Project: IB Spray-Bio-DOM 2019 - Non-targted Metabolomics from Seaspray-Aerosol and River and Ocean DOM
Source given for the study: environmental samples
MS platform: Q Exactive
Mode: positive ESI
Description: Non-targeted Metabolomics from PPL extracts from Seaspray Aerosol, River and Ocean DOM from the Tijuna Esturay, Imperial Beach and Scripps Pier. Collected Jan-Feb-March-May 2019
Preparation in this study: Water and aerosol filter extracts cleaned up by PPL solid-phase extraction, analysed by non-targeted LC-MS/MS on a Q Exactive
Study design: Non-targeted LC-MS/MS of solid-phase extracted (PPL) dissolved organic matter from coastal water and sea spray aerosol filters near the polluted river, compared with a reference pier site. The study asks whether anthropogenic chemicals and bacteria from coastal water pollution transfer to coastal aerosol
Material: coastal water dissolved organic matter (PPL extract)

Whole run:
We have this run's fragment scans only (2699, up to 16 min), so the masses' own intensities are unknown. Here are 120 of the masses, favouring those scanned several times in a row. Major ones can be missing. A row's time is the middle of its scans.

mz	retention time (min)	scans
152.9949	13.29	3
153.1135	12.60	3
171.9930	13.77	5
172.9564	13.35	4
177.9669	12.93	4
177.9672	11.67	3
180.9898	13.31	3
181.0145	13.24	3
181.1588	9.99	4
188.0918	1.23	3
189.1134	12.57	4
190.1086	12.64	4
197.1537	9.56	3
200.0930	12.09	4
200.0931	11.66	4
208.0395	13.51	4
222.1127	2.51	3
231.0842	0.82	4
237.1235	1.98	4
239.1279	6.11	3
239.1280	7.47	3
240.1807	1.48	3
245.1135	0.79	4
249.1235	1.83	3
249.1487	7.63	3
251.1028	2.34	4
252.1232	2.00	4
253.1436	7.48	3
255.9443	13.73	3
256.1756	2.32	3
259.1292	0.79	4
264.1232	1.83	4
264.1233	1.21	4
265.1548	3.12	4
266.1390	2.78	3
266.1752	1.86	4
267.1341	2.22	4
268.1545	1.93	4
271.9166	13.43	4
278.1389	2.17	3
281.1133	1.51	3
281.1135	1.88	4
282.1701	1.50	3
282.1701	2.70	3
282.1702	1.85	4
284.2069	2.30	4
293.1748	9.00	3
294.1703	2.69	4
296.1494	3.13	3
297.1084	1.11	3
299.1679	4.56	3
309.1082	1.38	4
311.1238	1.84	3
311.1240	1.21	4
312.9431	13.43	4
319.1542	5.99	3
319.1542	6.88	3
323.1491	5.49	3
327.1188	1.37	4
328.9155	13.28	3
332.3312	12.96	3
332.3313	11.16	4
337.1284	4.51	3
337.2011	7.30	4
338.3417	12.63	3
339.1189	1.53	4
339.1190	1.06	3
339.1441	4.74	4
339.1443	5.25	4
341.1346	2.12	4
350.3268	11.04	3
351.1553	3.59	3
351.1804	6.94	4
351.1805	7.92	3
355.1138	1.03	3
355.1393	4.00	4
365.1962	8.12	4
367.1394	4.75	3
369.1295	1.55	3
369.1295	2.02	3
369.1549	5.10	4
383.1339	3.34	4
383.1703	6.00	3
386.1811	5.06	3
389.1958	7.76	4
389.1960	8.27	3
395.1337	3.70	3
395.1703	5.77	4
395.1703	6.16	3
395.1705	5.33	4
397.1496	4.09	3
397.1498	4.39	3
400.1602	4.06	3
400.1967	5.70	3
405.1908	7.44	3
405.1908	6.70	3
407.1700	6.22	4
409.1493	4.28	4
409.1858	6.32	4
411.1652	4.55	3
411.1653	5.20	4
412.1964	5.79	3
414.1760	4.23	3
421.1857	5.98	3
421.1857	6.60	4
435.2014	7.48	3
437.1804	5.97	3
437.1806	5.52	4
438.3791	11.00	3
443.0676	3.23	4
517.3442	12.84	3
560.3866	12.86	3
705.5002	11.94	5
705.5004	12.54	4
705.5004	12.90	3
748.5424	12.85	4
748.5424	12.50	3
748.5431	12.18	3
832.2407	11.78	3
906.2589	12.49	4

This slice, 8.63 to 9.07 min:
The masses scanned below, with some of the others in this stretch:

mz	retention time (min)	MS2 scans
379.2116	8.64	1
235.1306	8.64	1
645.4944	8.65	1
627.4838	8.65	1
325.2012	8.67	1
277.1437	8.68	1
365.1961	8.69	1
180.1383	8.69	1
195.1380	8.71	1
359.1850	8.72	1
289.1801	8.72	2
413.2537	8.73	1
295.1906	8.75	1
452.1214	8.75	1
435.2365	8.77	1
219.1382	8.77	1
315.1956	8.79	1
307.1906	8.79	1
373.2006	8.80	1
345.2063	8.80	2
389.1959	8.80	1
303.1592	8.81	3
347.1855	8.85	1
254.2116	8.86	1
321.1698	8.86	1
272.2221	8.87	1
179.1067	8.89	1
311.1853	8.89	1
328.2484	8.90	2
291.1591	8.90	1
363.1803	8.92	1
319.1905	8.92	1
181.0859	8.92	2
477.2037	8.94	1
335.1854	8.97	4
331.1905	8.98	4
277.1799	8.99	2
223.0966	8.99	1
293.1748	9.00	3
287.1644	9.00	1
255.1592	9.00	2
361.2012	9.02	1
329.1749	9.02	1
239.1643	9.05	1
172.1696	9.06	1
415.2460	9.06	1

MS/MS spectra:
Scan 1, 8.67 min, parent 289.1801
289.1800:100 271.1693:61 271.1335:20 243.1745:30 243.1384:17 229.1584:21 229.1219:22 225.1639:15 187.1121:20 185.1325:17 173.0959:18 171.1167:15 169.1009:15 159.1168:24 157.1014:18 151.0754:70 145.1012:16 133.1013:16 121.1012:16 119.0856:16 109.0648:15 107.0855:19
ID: Composition C18H25O3+; not identified further. Estimated probability 1.00.
Peak assignments: 107.0855: C8H11+ | 109.0648: C7H9O+ | 119.0856: C9H11+ | 121.1012: C9H13+ | 133.1013: C10H13+ | 151.0754: C9H11O2+ | 157.1014: C12H13+ | 159.1168: C12H15+ | 169.1009: C13H13+ | 171.1167: C13H15+ | 173.0959: C12H13O+ | 185.1325: C14H17+ | 187.1121: C13H15O+ | 225.1639: C17H21+ (CH2O2 + H2O lost) | 229.1219: C15H17O2+ (C3H8O lost) | 229.1584: C16H21O+ (C2H4O2 lost) | 243.1384: C16H19O2+ (C2H6O lost) | 243.1745: C17H23O+ (CH2O2 lost) | 271.1693: C18H23O2+ (H2O lost) | 289.1800: precursor

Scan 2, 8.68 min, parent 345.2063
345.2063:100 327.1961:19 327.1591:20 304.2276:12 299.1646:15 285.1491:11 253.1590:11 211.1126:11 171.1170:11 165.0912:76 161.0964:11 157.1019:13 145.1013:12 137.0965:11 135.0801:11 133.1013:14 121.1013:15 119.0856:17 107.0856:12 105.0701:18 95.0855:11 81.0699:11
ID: Composition C21H29O4+; not identified further. Estimated probability 1.00.
Peak assignments: 81.0699: C6H9+ | 95.0855: C7H11+ | 105.0701: C8H9+ | 107.0856: C8H11+ | 119.0856: C9H11+ | 121.1013: C9H13+ | 133.1013: C10H13+ | 135.0801: C9H11O+ | 137.0965: C9H13O+ | 157.1019: C12H13+ | 161.0964: C11H13O+ | 165.0912: C10H13O2+ | 171.1170: C13H15+ | 211.1126: C15H15O+ | 253.1590: C18H21O+ (C3H8O3 lost) | 285.1491: C18H21O3+ (C3H8O lost) | 299.1646: C19H23O3+ (C2H6O lost) | 327.1961: C21H27O3+ (H2O lost) | 345.2063: precursor

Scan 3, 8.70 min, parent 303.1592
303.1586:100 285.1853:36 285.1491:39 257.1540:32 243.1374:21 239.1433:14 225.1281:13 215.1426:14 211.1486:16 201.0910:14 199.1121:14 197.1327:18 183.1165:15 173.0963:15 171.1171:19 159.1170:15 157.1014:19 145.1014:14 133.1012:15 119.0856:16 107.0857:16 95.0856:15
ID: Composition C18H23O4+; not identified further. Estimated probability 1.00.
Peak assignments: 95.0856: C7H11+ | 107.0857: C8H11+ | 119.0856: C9H11+ | 133.1012: C10H13+ | 157.1014: C12H13+ | 159.1170: C12H15+ | 171.1171: C13H15+ | 173.0963: C12H13O+ | 183.1165: C14H15+ | 197.1327: C15H17+ | 199.1121: C14H15O+ | 201.0910: C13H13O2+ | 211.1486: C16H19+ (C2H4O4 lost) | 215.1426: C15H19O+ (C3H4O3 lost) | 225.1281: C16H17O+ (C2H6O3 lost) | 239.1433: C17H19O+ (CH2O2 + H2O lost) | 243.1374: C16H19O2+ (C2H4O2 lost) | 257.1540: C17H21O2+ (CH2O2 lost) | 285.1491: C18H21O3+ (H2O lost) | 303.1586: precursor

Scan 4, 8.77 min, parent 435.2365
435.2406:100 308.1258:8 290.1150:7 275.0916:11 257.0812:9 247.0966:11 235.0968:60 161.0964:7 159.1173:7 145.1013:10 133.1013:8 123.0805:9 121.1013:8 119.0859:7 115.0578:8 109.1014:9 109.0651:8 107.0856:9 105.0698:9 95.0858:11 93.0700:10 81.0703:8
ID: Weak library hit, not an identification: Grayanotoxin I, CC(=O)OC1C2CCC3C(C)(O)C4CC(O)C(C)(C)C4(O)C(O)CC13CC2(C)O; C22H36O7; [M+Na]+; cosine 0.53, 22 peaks. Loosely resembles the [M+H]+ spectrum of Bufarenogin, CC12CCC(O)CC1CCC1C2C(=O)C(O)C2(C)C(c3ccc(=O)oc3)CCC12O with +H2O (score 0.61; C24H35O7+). No confident formula. Low-mass fragments fit 159.1173 C12H15+, 133.1013 C10H13+, 123.0805 C8H11O+, 121.1013 C9H13+, 119.0859 C9H11+, 109.1014 C8H13+, 109.0651 C7H9O+, 107.0856 C8H11+, 105.0698 C8H9+, 95.0858 C7H11+, 93.0700 C7H9+, 81.0703 C6H9+.

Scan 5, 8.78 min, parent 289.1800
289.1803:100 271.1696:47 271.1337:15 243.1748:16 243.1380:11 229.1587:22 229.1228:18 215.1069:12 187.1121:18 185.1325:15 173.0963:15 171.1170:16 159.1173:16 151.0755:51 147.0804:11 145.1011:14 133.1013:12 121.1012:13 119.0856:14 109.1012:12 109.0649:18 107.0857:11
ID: Composition C18H25O3+; not identified further. Estimated probability 1.00.
Peak assignments: 107.0857: C8H11+ | 109.0649: C7H9O+ | 109.1012: C8H13+ | 119.0856: C9H11+ | 121.1012: C9H13+ | 133.1013: C10H13+ | 147.0804: C10H11O+ | 151.0755: C9H11O2+ | 159.1173: C12H15+ | 171.1170: C13H15+ | 173.0963: C12H13O+ | 185.1325: C14H17+ | 187.1121: C13H15O+ | 215.1069: C14H15O2+ (C4H10O lost) | 229.1228: C15H17O2+ (C3H8O lost) | 229.1587: C16H21O+ (C2H4O2 lost) | 243.1380: C16H19O2+ (C2H6O lost) | 243.1748: C17H23O+ (CH2O2 lost) | 271.1696: C18H23O2+ (H2O lost) | 289.1803: precursor

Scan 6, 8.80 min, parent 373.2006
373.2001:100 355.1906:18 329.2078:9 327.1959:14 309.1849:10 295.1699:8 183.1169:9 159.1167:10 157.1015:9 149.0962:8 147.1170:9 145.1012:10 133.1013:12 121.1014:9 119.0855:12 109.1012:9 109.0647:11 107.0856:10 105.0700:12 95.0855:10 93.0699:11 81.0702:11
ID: Composition C22H29O5+; not identified further. A better scan would help confirm this. Estimated probability 0.97.
Peak assignments: 81.0702: C6H9+ | 93.0699: C7H9+ | 95.0855: C7H11+ | 105.0700: C8H9+ | 107.0856: C8H11+ | 109.0647: C7H9O+ | 109.1012: C8H13+ | 119.0855: C9H11+ | 121.1014: C9H13+ | 133.1013: C10H13+ | 147.1170: C11H15+ | 149.0962: C10H13O+ | 157.1015: C12H13+ | 159.1167: C12H15+ | 183.1169: C14H15+ | 295.1699: C20H23O2+ (C2H6O3 lost) | 309.1849: C21H25O2+ (CH2O2 + H2O lost) | 327.1959: C21H27O3+ (CH2O2 lost) | 355.1906: C22H27O4+ (H2O lost) | 373.2001: precursor

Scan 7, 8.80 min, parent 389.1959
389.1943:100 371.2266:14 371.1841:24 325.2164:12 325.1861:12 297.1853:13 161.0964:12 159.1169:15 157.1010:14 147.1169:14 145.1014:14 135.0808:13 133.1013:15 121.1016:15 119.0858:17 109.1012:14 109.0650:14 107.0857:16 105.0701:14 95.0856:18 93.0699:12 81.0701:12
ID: Composition C22H29O6+; not identified further. Estimated probability 1.00.
Peak assignments: 81.0701: C6H9+ | 93.0699: C7H9+ | 95.0856: C7H11+ | 105.0701: C8H9+ | 107.0857: C8H11+ | 109.0650: C7H9O+ | 109.1012: C8H13+ | 119.0858: C9H11+ | 121.1016: C9H13+ | 133.1013: C10H13+ | 135.0808: C9H11O+ | 147.1169: C11H15+ | 157.1010: C12H13+ | 159.1169: C12H15+ | 161.0964: C11H13O+ | 297.1853: C20H25O2+ (C2H4O4 lost) | 389.1943: precursor

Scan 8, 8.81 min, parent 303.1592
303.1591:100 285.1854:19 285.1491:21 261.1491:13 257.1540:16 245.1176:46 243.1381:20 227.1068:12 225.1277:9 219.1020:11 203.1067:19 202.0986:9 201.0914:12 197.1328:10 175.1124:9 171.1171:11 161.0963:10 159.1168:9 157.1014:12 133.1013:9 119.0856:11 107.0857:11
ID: Composition C18H23O4+; not identified further. Estimated probability 1.00.
Peak assignments: 107.0857: C8H11+ | 119.0856: C9H11+ | 133.1013: C10H13+ | 157.1014: C12H13+ | 159.1168: C12H15+ | 161.0963: C11H13O+ | 171.1171: C13H15+ | 175.1124: C12H15O+ | 197.1328: C15H17+ | 201.0914: C13H13O2+ | 202.0986: C13H14O2+• | 203.1067: C13H15O2+ | 219.1020: C13H15O3+ (C5H8O lost) | 225.1277: C16H17O+ (C2H6O3 lost) | 227.1068: C15H15O2+ (C3H8O2 lost) | 243.1381: C16H19O2+ (C2H4O2 lost) | 245.1176: C15H17O3+ (C3H6O lost) | 257.1540: C17H21O2+ (CH2O2 lost) | 261.1491: C16H21O3+ (C2H2O lost) | 285.1491: C18H21O3+ (H2O lost) | 303.1591: precursor

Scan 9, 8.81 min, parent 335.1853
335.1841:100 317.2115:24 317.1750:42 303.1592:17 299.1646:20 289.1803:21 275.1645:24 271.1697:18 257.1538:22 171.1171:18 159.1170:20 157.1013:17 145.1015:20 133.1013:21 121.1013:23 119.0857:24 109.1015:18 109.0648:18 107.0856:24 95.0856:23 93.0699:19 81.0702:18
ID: Composition C19H27O5+; not identified further. Estimated probability 1.00.
Peak assignments: 81.0702: C6H9+ | 93.0699: C7H9+ | 95.0856: C7H11+ | 107.0856: C8H11+ | 109.0648: C7H9O+ | 109.1015: C8H13+ | 119.0857: C9H11+ | 121.1013: C9H13+ | 133.1013: C10H13+ | 157.1013: C12H13+ | 159.1170: C12H15+ | 171.1171: C13H15+ | 257.1538: C17H21O2+ (C2H6O3 lost) | 271.1697: C18H23O2+ (CH2O2 + H2O lost) | 275.1645: C17H23O3+ (C2H4O2 lost) | 289.1803: C18H25O3+ (CH2O2 lost) | 299.1646: C19H23O3+ (2 H2O lost) | 303.1592: C18H23O4+ (CH4O lost) | 317.1750: C19H25O4+ (H2O lost) | 335.1841: precursor

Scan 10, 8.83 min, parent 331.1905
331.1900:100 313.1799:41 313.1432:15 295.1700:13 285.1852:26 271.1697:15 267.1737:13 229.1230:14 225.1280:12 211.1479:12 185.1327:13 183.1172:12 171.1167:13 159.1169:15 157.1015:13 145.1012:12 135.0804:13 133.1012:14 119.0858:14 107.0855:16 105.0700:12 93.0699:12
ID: Composition C20H27O4+; not identified further. Estimated probability 1.00.
Peak assignments: 93.0699: C7H9+ | 105.0700: C8H9+ | 107.0855: C8H11+ | 119.0858: C9H11+ | 133.1012: C10H13+ | 135.0804: C9H11O+ | 157.1015: C12H13+ | 159.1169: C12H15+ | 171.1167: C13H15+ | 183.1172: C14H15+ | 185.1327: C14H17+ | 211.1479: C16H19+ | 225.1280: C16H17O+ | 229.1230: C15H17O2+ | 267.1737: C19H23O+ (CH2O2 + H2O lost) | 271.1697: C18H23O2+ (C2H4O2 lost) | 285.1852: C19H25O2+ (CH2O2 lost) | 295.1700: C20H23O2+ (2 H2O lost) | 313.1799: C20H25O3+ (H2O lost) | 331.1900: precursor

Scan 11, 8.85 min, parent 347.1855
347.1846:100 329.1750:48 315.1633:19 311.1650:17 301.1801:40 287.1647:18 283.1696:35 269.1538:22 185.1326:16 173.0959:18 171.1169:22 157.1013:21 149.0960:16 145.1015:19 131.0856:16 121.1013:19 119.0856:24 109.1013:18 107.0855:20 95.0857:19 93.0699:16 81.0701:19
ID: Composition C20H27O5+; not identified further. Estimated probability 1.00.
Peak assignments: 81.0701: C6H9+ | 93.0699: C7H9+ | 95.0857: C7H11+ | 107.0855: C8H11+ | 109.1013: C8H13+ | 119.0856: C9H11+ | 121.1013: C9H13+ | 131.0856: C10H11+ | 149.0960: C10H13O+ | 157.1013: C12H13+ | 171.1169: C13H15+ | 173.0959: C12H13O+ | 185.1326: C14H17+ | 269.1538: C18H21O2+ (C2H6O3 lost) | 283.1696: C19H23O2+ (CH2O2 + H2O lost) | 287.1647: C18H23O3+ (C2H4O2 lost) | 301.1801: C19H25O3+ (CH2O2 lost) | 311.1650: C20H23O3+ (2 H2O lost) | 329.1750: C20H25O4+ (H2O lost) | 347.1846: precursor

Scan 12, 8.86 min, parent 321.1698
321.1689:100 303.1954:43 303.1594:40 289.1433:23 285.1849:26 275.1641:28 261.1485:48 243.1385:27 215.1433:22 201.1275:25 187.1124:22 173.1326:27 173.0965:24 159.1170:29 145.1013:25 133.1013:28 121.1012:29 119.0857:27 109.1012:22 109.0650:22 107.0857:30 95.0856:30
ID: Likely formula C18H24O5 ([M+H]+, ion C18H25O5+). Estimated probability 0.84.
Peak assignments: 95.0856: C7H11+ | 107.0857: C8H11+ | 109.0650: C7H9O+ | 109.1012: C8H13+ | 119.0857: C9H11+ | 121.1012: C9H13+ | 133.1013: C10H13+ | 159.1170: C12H15+ | 173.0965: C12H13O+ | 173.1326: C13H17+ | 187.1124: C13H15O+ | 201.1275: C14H17O+ | 215.1433: C15H19O+ | 243.1385: C16H19O2+ (C2H6O3 lost) | 261.1485: C16H21O3+ (C2H4O2 lost) | 275.1641: C17H23O3+ (CH2O2 lost) | 289.1433: C17H21O4+ (CH4O lost) | 303.1594: C18H23O4+ (H2O lost) | 321.1689: precursor

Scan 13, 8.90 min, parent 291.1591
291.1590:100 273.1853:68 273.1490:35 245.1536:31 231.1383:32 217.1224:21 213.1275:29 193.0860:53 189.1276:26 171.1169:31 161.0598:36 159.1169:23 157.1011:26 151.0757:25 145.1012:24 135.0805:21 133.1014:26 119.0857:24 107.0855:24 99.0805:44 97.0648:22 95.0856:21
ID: Composition C17H23O4+; not identified further. Estimated probability 1.00.
Peak assignments: 95.0856: C7H11+ | 97.0648: C6H9O+ | 99.0805: C6H11O+ | 107.0855: C8H11+ | 119.0857: C9H11+ | 133.1014: C10H13+ | 135.0805: C9H11O+ | 151.0757: C9H11O2+ | 157.1011: C12H13+ | 159.1169: C12H15+ | 161.0598: C10H9O2+ | 171.1169: C13H15+ | 189.1276: C13H17O+ | 193.0860: C11H13O3+ (C6H10O lost) | 213.1275: C15H17O+ (C2H6O3 lost) | 217.1224: C14H17O2+ (C3H6O2 lost) | 231.1383: C15H19O2+ (C2H4O2 lost) | 245.1536: C16H21O2+ (CH2O2 lost) | 273.1490: C17H21O3+ (H2O lost) | 291.1590: precursor

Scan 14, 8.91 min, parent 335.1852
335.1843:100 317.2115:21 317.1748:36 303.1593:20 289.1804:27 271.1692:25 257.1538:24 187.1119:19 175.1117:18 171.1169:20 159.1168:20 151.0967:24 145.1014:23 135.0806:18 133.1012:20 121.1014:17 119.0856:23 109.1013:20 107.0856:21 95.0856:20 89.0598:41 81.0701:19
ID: Composition C19H27O5+; not identified further. Estimated probability 0.97.
Peak assignments: 81.0701: C6H9+ | 95.0856: C7H11+ | 107.0856: C8H11+ | 109.1013: C8H13+ | 119.0856: C9H11+ | 121.1014: C9H13+ | 133.1012: C10H13+ | 135.0806: C9H11O+ | 151.0967: C6H15O4+ | 159.1168: C12H15+ | 171.1169: C13H15+ | 175.1117: C12H15O+ | 187.1119: C13H15O+ | 257.1538: C17H21O2+ (C2H6O3 lost) | 271.1692: C18H23O2+ (CH2O2 + H2O lost) | 289.1804: C18H25O3+ (CH2O2 lost) | 303.1593: C18H23O4+ (CH4O lost) | 317.1748: C19H25O4+ (H2O lost) | 335.1843: precursor

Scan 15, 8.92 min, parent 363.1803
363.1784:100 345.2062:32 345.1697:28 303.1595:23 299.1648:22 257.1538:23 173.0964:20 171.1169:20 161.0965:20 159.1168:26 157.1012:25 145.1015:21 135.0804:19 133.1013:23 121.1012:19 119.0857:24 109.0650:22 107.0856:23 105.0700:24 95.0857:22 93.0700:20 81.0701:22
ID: Likely formula C20H26O6 ([M+H]+, ion C20H27O6+). Estimated probability 0.83.
Peak assignments: 81.0701: C6H9+ | 93.0700: C7H9+ | 95.0857: C7H11+ | 105.0700: C8H9+ | 107.0856: C8H11+ | 109.0650: C7H9O+ | 119.0857: C9H11+ | 121.1012: C9H13+ | 133.1013: C10H13+ | 135.0804: C9H11O+ | 157.1012: C12H13+ | 159.1168: C12H15+ | 161.0965: C11H13O+ | 171.1169: C13H15+ | 173.0964: C12H13O+ | 257.1538: C17H21O2+ | 299.1648: C19H23O3+ (CH2O2 + H2O lost) | 303.1595: C18H23O4+ (C2H4O2 lost) | 345.1697: C20H25O5+ (H2O lost) | 363.1784: precursor

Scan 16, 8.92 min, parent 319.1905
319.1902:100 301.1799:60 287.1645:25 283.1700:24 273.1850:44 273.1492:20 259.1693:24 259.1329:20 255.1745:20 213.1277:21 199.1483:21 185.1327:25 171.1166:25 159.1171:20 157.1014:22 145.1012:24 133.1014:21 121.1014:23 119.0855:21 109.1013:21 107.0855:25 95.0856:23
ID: Composition C19H27O4+; not identified further. Estimated probability 1.00.
Peak assignments: 95.0856: C7H11+ | 107.0855: C8H11+ | 109.1013: C8H13+ | 119.0855: C9H11+ | 121.1014: C9H13+ | 133.1014: C10H13+ | 157.1014: C12H13+ | 159.1171: C12H15+ | 171.1166: C13H15+ | 185.1327: C14H17+ | 199.1483: C15H19+ | 213.1277: C15H17O+ | 255.1745: C18H23O+ (CH2O2 + H2O lost) | 259.1329: C16H19O3+ (C3H8O lost) | 259.1693: C17H23O2+ (C2H4O2 lost) | 273.1492: C17H21O3+ (C2H6O lost) | 273.1850: C18H25O2+ (CH2O2 lost) | 283.1700: C19H23O2+ (2 H2O lost) | 287.1645: C18H23O3+ (CH4O lost) | 301.1799: C19H25O3+ (H2O lost) | 319.1902: precursor

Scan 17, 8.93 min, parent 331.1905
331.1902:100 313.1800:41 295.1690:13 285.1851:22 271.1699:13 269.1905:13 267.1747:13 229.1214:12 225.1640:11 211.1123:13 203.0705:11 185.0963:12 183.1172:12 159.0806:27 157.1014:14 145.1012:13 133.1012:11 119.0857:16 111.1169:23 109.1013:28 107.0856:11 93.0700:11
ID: Composition C20H27O4+; not identified further. Estimated probability 1.00.
Peak assignments: 93.0700: C7H9+ | 107.0856: C8H11+ | 109.1013: C8H13+ | 111.1169: C8H15+ | 119.0857: C9H11+ | 133.1012: C10H13+ | 157.1014: C12H13+ | 159.0806: C11H11O+ | 183.1172: C14H15+ | 185.0963: C13H13O+ | 203.0705: C12H11O3+ | 211.1123: C15H15O+ | 225.1640: C17H21+ | 267.1747: C19H23O+ (CH2O2 + H2O lost) | 269.1905: C19H25O+ (CH2O3 lost) | 271.1699: C18H23O2+ (C2H4O2 lost) | 285.1851: C19H25O2+ (CH2O2 lost) | 295.1690: C20H23O2+ (2 H2O lost) | 313.1800: C20H25O3+ (H2O lost) | 331.1902: precursor

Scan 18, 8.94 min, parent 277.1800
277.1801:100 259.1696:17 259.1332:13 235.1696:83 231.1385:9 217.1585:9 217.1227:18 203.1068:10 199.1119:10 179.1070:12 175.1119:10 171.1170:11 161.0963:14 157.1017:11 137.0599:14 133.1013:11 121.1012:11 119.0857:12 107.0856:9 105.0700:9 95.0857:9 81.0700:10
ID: Composition C17H25O3+; not identified further. Estimated probability 0.99.
Peak assignments: 81.0700: C6H9+ | 95.0857: C7H11+ | 105.0700: C8H9+ | 107.0856: C8H11+ | 119.0857: C9H11+ | 121.1012: C9H13+ | 133.1013: C10H13+ | 137.0599: C8H9O2+ | 157.1017: C12H13+ | 161.0963: C11H13O+ | 171.1170: C13H15+ | 175.1119: C12H15O+ | 179.1070: C11H15O2+ (C6H10O lost) | 199.1119: C14H15O+ | 203.1068: C13H15O2+ (C4H10O lost) | 217.1227: C14H17O2+ (C3H8O lost) | 217.1585: C15H21O+ (C2H4O2 lost) | 231.1385: C15H19O2+ (C2H6O lost) | 235.1696: C15H23O2+ (C2H2O lost) | 259.1696: C17H23O2+ (H2O lost) | 277.1801: precursor

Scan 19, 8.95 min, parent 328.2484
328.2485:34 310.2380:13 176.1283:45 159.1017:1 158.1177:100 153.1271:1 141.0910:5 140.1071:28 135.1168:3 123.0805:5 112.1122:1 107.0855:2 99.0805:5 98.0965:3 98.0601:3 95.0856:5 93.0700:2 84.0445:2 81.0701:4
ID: Level 3: C18H33NO4 | [M+H]+ | CC(C)CC1NC(=O)CCCCCCCC(C)OC(=O)CC1O or isomer.
Peak assignments: 107.0855: C8H11+ | 112.1122: C7H14N+ | 123.0805: C8H11O+ | 135.1168: C10H15+ | 140.1071: C8H14NO+ | 158.1177: C8H16NO2+ | 176.1283: C8H18NO3+ | 310.2380: C18H32NO3+ (H2O lost) | 328.2485: precursor

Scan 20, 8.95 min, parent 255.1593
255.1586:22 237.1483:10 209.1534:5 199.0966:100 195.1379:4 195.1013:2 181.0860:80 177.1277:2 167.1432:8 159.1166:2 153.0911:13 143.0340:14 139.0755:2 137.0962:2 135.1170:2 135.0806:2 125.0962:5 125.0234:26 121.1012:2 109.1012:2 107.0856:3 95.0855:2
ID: Composition C14H23O4+; not identified further. Estimated probability 0.99.
Peak assignments: 125.0234: C6H5O3+ | 125.0962: C8H13O+ | 143.0340: C6H7O4+ | 153.0911: C9H13O2+ | 167.1432: C11H19O+ (C3H4O3 lost) | 181.0860: C10H13O3+ (C4H10O lost) | 195.1379: C12H19O2+ (C2H4O2 lost) | 199.0966: C10H15O4+ (C4H8 lost) | 209.1534: C13H21O2+ (CH2O2 lost) | 237.1483: C14H21O3+ (H2O lost) | 255.1586: precursor

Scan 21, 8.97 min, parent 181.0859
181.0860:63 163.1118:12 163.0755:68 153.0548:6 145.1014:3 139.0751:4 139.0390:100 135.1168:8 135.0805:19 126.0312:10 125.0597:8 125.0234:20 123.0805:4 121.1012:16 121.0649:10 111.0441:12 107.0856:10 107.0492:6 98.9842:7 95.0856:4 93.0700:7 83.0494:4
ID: Composition C10H13O3+; not identified further. Estimated probability 1.00.
Peak assignments: 93.0700: C7H9+ (C3H4O3 lost) | 95.0856: C7H11+ (C3H2O3 lost) | 107.0492: C7H7O+ (C3H6O2 lost) | 107.0856: C8H11+ (C2H2O3 lost) | 111.0441: C6H7O2+ (C4H6O lost) | 121.0649: C8H9O+ (C2H4O2 lost) | 123.0805: C8H11O+ (C2H2O2 lost) | 125.0234: C6H5O3+ (C4H8 lost) | 125.0597: C7H9O2+ (C3H4O lost) | 135.0805: C9H11O+ (CH2O2 lost) | 139.0390: C7H7O3+ (C3H6 lost) | 139.0751: C8H11O2+ (C2H2O lost) | 153.0548: C8H9O3+ (C2H4 lost) | 163.0755: C10H11O2+ (H2O lost) | 181.0860: precursor

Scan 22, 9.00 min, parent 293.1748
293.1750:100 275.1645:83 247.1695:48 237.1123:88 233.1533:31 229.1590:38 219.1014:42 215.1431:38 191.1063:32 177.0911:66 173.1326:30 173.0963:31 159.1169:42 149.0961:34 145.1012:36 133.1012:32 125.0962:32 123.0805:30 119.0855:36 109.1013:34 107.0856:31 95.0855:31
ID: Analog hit: parthenolide | C=C1C(=O)OC2C1CCC(C)=CCCC1(C)OC21 | [M+H]+ | delta +44.0262 | +C2H4O. Ion C17H25O4+, neutral C17H24O4. Treat the relationship as a lead only.
Peak assignments: 95.0855: C7H11+ | 107.0856: C8H11+ | 109.1013: C8H13+ | 119.0855: C9H11+ | 123.0805: C8H11O+ | 125.0962: C8H13O+ | 133.1012: C10H13+ | 149.0961: C10H13O+ | 159.1169: C12H15+ | 173.0963: C12H13O+ | 177.0911: C11H13O2+ | 191.1063: C12H15O2+ | 215.1431: C15H19O+ (C2H6O3 lost) | 219.1014: C13H15O3+ (C4H10O lost) | 229.1590: C16H21O+ (CH2O2 + H2O lost) | 233.1533: C15H21O2+ (C2H4O2 lost) | 247.1695: C16H23O2+ (CH2O2 lost) | 275.1645: C17H23O3+ (H2O lost) | 293.1750: precursor

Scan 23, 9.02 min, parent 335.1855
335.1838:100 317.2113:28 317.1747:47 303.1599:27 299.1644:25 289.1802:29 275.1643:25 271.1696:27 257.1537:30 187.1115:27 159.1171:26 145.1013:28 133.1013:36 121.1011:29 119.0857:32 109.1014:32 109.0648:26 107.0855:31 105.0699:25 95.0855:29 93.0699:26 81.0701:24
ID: Composition C19H27O5+; not identified further. Estimated probability 1.00.
Peak assignments: 81.0701: C6H9+ | 93.0699: C7H9+ | 95.0855: C7H11+ | 105.0699: C8H9+ | 107.0855: C8H11+ | 109.0648: C7H9O+ | 109.1014: C8H13+ | 119.0857: C9H11+ | 121.1011: C9H13+ | 133.1013: C10H13+ | 159.1171: C12H15+ | 187.1115: C13H15O+ | 257.1537: C17H21O2+ (C2H6O3 lost) | 271.1696: C18H23O2+ (CH2O2 + H2O lost) | 275.1643: C17H23O3+ (C2H4O2 lost) | 289.1802: C18H25O3+ (CH2O2 lost) | 299.1644: C19H23O3+ (2 H2O lost) | 303.1599: C18H23O4+ (CH4O lost) | 317.1747: C19H25O4+ (H2O lost) | 335.1838: precursor

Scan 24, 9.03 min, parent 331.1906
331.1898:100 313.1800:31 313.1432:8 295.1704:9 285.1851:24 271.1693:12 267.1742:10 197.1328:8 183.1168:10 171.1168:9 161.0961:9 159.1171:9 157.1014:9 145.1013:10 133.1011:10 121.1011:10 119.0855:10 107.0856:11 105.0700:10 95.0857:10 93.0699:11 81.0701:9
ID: Composition C20H27O4+; not identified further. Estimated probability 1.00.
Peak assignments: 81.0701: C6H9+ | 93.0699: C7H9+ | 95.0857: C7H11+ | 105.0700: C8H9+ | 107.0856: C8H11+ | 119.0855: C9H11+ | 121.1011: C9H13+ | 133.1011: C10H13+ | 157.1014: C12H13+ | 159.1171: C12H15+ | 161.0961: C11H13O+ | 171.1168: C13H15+ | 183.1168: C14H15+ | 197.1328: C15H17+ | 267.1742: C19H23O+ (CH2O2 + H2O lost) | 271.1693: C18H23O2+ (C2H4O2 lost) | 285.1851: C19H25O2+ (CH2O2 lost) | 295.1704: C20H23O2+ (2 H2O lost) | 313.1800: C20H25O3+ (H2O lost) | 331.1898: precursor

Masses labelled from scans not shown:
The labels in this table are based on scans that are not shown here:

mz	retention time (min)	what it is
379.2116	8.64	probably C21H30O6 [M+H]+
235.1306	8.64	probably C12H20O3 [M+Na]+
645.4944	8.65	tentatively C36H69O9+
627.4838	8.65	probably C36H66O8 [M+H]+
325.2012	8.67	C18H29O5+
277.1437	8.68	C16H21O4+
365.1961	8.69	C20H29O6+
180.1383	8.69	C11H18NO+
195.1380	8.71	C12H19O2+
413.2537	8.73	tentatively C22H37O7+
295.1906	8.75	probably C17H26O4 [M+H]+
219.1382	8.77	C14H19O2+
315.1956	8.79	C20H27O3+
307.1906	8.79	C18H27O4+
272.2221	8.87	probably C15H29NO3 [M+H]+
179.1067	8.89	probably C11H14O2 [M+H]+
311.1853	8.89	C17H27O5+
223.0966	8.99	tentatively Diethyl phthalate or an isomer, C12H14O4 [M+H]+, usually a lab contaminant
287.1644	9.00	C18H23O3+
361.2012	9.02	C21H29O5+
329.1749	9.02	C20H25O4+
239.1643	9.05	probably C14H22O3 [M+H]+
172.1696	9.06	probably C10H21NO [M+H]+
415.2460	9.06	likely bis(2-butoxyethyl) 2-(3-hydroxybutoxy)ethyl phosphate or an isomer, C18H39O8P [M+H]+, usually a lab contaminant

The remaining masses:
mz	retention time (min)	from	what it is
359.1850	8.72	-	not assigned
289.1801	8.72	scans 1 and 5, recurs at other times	C18H25O3+ (perhaps background, or a peak's tail)
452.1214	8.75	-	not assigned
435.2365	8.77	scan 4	not assigned
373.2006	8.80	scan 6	probably C22H29O5+
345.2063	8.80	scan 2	C21H29O4+
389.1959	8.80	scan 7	C22H29O6+
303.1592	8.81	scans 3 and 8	C18H23O4+
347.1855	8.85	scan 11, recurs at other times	C20H27O5+ (perhaps background, or a peak's tail)
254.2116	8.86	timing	probably [M+H-H2O]+ of the molecule that gives 272.2221 (C15H29NO3)
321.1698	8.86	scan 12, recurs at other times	probably C18H24O5 [M+H]+ (perhaps background, or a peak's tail)
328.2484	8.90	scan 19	tentatively CC(C)CC1NC(=O)CCCCCCCC(C)OC(=O)CC1O or an isomer, C18H33NO4 [M+H]+
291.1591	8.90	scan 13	C17H23O4+
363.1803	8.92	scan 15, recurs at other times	probably C20H26O6 [M+H]+ (perhaps background, or a peak's tail)
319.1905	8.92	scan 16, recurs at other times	C19H27O4+ (perhaps background, or a peak's tail)
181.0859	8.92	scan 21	C10H13O3+
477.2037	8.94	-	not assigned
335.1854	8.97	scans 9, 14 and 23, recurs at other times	C19H27O5+ (perhaps background, or a peak's tail)
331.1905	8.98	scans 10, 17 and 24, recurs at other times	C20H27O4+ (perhaps background, or a peak's tail)
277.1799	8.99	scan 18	C17H25O3+
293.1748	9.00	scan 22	probably C17H24O4 [M+H]+
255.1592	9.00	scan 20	C14H23O4+

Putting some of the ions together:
- At 8.87 min, 2 masses probably come from one molecule, C15H29NO3: 272.2221 [M+H]+ and 254.2116 [M+H-H2O]+.